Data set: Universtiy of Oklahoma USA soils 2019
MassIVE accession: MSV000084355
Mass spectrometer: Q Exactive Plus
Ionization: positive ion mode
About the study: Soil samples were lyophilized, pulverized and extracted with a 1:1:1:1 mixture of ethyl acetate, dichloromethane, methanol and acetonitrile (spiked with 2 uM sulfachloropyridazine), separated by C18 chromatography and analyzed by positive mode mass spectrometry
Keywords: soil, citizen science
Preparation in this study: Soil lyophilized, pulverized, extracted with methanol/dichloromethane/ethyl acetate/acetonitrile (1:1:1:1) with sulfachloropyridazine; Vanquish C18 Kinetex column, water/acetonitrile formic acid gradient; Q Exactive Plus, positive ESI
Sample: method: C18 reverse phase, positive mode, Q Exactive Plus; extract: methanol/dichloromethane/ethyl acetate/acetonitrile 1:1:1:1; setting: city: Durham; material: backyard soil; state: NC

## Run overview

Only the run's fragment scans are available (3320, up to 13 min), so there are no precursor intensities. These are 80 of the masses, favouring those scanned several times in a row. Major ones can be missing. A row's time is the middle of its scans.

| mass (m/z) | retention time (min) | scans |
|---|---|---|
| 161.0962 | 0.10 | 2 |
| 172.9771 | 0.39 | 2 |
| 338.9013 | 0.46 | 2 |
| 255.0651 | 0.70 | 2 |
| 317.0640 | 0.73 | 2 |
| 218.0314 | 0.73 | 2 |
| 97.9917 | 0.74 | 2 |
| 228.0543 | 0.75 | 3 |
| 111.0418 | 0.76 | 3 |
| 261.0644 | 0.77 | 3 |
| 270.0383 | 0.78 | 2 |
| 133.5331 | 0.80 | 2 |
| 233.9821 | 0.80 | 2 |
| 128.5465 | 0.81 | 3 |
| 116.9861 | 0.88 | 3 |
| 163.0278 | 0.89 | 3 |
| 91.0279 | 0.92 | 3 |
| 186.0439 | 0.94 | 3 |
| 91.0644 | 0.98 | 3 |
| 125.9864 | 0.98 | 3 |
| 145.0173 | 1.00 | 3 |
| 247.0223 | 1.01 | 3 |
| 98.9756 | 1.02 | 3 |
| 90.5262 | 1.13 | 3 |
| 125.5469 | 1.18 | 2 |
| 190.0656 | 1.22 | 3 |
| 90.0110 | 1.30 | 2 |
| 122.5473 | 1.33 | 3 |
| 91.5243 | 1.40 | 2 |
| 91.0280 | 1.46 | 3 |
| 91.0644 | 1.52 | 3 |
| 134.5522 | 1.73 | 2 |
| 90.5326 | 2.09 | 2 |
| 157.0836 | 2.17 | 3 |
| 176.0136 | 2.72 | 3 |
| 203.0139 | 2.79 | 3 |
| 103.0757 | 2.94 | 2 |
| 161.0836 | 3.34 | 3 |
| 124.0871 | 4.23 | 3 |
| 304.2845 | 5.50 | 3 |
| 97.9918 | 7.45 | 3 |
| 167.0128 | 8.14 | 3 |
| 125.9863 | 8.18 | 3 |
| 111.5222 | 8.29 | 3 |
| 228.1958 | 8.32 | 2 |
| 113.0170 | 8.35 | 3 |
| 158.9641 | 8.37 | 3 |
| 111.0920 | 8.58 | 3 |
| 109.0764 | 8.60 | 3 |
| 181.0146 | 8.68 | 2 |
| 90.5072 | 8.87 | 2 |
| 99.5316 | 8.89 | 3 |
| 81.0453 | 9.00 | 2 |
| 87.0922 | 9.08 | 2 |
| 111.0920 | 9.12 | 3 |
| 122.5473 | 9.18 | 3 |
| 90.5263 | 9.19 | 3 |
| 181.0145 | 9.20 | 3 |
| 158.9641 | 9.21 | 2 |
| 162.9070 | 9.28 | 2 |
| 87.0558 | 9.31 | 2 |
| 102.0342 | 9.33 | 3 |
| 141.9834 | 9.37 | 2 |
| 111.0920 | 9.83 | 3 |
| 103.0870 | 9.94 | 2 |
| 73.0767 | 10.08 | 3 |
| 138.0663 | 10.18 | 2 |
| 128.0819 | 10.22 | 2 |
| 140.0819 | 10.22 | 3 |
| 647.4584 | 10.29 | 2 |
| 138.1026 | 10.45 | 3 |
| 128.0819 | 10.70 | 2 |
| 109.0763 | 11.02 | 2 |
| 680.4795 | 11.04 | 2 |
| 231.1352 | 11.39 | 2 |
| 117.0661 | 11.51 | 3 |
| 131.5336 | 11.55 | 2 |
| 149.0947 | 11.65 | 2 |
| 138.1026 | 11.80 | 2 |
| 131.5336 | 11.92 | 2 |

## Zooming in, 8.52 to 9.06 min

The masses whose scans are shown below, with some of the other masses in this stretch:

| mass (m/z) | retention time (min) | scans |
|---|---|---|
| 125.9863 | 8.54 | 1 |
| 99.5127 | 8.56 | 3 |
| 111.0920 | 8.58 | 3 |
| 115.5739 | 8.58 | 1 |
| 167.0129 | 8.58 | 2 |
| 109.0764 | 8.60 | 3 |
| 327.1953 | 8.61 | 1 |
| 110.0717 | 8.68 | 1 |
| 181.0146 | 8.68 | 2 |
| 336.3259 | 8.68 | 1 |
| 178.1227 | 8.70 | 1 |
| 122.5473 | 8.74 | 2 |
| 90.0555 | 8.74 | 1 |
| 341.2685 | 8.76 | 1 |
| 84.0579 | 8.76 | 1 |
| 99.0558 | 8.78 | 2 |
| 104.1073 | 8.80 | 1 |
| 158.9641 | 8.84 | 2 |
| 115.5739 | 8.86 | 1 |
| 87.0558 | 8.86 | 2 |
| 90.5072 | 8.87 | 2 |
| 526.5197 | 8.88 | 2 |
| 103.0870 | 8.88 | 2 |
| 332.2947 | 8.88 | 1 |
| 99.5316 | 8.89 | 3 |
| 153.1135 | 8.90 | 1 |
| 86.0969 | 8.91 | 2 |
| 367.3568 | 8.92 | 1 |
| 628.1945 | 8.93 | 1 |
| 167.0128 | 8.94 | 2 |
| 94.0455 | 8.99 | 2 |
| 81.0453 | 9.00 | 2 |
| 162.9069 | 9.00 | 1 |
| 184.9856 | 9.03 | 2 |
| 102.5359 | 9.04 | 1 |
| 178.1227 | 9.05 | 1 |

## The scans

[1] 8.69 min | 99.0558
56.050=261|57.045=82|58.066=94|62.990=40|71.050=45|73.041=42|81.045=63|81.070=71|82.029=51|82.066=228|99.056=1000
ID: C4H7N2O+; most likely C4H6N2O as [M+H]+. No structure assigned.
Peak formulas, by exact mass:
  99.056 = C4H7N2O+ precursor
  82.029 = C4H4NO+ (loss of NH3)
  81.045 = C4H5N2+ (loss of H2O)
  73.041 = C2H5N2O+ (loss of C2H2)
  57.045 = C2H5N2+ (loss of C2H2O)
  56.050 = C3H6N+ (loss of HNCO)

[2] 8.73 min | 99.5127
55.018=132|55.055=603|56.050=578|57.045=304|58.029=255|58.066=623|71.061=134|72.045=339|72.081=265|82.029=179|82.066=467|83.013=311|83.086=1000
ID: No formula scored well. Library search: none.

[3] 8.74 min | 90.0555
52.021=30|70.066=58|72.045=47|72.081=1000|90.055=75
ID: Ion formula C3H8NO2+; adduct and structure open. Much of the strong signal is not assigned to this ion.

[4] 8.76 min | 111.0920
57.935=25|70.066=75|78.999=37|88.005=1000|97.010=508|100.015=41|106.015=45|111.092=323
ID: Ion formula C6H11N2+; adduct and structure open. This scan alone may not settle the call. Much of the strong signal is not assigned to this ion.

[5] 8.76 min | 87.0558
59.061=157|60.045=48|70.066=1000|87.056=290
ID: Ion formula C3H7N2O+; adduct and structure open. This scan alone may not settle the call.

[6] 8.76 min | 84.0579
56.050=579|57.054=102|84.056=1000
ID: C3H6N3+; most likely C3H5N3 as [M+H]+. No structure assigned.

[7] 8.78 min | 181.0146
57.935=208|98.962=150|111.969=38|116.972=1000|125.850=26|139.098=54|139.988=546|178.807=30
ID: Reads as inorganic or metal-containing ion.

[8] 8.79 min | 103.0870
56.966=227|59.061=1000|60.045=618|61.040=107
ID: C4H11N2O+; most likely C4H10N2O as [M+H]+. No structure assigned.
Structure candidates for C4H10N2O [M+H]+, most likely first:
  2,5-dimethyl-1,3,4-oxadiazolidine, CC1NNC(C)O1 0.07
  N',N'-dimethylacetohydrazide, CC(=O)NN(C)C 0.04
  something else 0.89
Peak formulas, by exact mass:
  60.045 = C2H6NO+ (loss of C2H5N)
  59.061 = C2H7N2+ (loss of C2H4O)

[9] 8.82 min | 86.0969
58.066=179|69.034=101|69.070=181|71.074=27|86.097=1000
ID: C5H12N+; most likely C5H11N as [M+H]+. No structure assigned.
Structure candidates for C5H11N [M+H]+, most likely first:
  Piperidine, C1CCNCC1 0.20
  3-methylbutan-1-imine, CC(C)CC=N 0.10
  2-methylbutan-1-imine, CCC(C)C=N 0.04
  something else 0.66
Peak formulas, by exact mass:
  86.097 = C5H12N+ precursor
  69.070 = C5H9+ (loss of NH3)
  58.066 = C3H8N+ (loss of C2H4)

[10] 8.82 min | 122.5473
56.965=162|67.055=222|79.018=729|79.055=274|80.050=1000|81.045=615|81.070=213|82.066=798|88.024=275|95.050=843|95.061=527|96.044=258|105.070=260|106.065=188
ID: No formula scored well. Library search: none.

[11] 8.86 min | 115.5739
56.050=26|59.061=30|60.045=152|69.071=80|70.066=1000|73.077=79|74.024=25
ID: No formula scored well. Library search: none.

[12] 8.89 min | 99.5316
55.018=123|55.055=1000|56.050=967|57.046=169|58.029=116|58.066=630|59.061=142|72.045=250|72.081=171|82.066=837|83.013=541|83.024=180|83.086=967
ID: No formula scored well. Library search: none.

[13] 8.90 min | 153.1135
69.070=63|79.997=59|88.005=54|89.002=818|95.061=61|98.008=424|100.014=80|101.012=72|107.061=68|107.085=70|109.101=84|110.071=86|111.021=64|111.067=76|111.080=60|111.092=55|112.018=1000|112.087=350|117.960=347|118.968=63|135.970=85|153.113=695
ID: Best ion formula, uncertain: C7H13N4+. Much of the strong signal is not assigned to this ion.

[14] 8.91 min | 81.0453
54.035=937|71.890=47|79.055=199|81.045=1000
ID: C4H5N2+; most likely C4H4N2 as [M+H]+. No structure assigned. This scan alone may not settle the call.
Structure candidates for C4H4N2 [M+H]+, most likely first:
  Pyrimidine, c1cncnc1 0.19
  Pyrazine, c1cnccn1 0.15
  Pyridazine, c1ccnnc1 0.05
  something else 0.61
Peak formulas, by exact mass:
  81.045 = C4H5N2+ precursor
  54.035 = C3H4N+ (loss of HCN)

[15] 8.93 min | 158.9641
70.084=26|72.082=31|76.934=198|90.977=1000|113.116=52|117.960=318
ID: Reads as salt cluster ion.

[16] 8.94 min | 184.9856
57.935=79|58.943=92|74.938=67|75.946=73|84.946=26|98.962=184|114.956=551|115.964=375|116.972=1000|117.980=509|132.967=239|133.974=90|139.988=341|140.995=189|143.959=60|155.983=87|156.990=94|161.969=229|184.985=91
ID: Reads as inorganic or metal-containing ion.

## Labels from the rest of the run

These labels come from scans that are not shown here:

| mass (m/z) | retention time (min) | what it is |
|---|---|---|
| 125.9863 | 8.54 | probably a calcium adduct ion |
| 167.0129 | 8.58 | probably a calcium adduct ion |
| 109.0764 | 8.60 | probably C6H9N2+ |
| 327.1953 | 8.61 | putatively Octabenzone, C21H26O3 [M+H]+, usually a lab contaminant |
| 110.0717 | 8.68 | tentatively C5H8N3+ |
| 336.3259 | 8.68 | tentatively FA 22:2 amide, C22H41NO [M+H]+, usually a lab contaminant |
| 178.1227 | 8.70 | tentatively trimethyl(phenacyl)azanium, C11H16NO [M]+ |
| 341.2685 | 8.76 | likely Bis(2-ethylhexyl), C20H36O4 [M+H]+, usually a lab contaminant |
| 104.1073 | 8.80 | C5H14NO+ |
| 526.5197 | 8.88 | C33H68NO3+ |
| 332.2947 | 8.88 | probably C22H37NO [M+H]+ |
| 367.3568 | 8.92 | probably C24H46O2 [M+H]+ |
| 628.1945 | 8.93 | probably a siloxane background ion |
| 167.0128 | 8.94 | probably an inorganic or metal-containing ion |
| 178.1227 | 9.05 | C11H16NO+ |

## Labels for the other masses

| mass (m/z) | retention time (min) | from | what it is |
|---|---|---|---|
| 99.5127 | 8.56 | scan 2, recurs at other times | unknown (perhaps background, or a peak's tail) |
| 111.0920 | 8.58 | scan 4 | probably C6H11N2+ (the spectrum may be mixed) |
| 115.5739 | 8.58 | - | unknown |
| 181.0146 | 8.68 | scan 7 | probably an inorganic or metal-containing ion |
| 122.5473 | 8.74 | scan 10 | unknown |
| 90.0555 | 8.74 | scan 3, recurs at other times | probably C3H8NO2+ (the spectrum may be mixed) (perhaps background, or a peak's tail) |
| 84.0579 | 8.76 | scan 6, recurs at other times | probably C3H5N3 [M+H]+ (perhaps background, or a peak's tail) |
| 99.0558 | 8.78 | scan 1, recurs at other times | probably C4H6N2O [M+H]+ (perhaps background, or a peak's tail) |
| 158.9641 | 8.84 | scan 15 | probably a salt cluster ion |
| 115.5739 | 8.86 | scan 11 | unknown |
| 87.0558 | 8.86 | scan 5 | probably C3H7N2O+ |
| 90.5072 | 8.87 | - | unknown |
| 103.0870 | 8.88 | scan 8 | probably C4H10N2O [M+H]+ |
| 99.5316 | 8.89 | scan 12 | unknown |
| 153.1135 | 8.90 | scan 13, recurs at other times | tentatively C7H13N4+ (the spectrum may be mixed) (perhaps background, or a peak's tail) |
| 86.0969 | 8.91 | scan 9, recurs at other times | probably C5H11N [M+H]+ (perhaps background, or a peak's tail) |
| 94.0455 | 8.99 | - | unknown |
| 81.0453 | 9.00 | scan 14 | probably C4H4N2 [M+H]+ |
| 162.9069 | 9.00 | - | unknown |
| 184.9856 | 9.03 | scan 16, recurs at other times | probably an inorganic or metal-containing ion (perhaps background, or a peak's tail) |
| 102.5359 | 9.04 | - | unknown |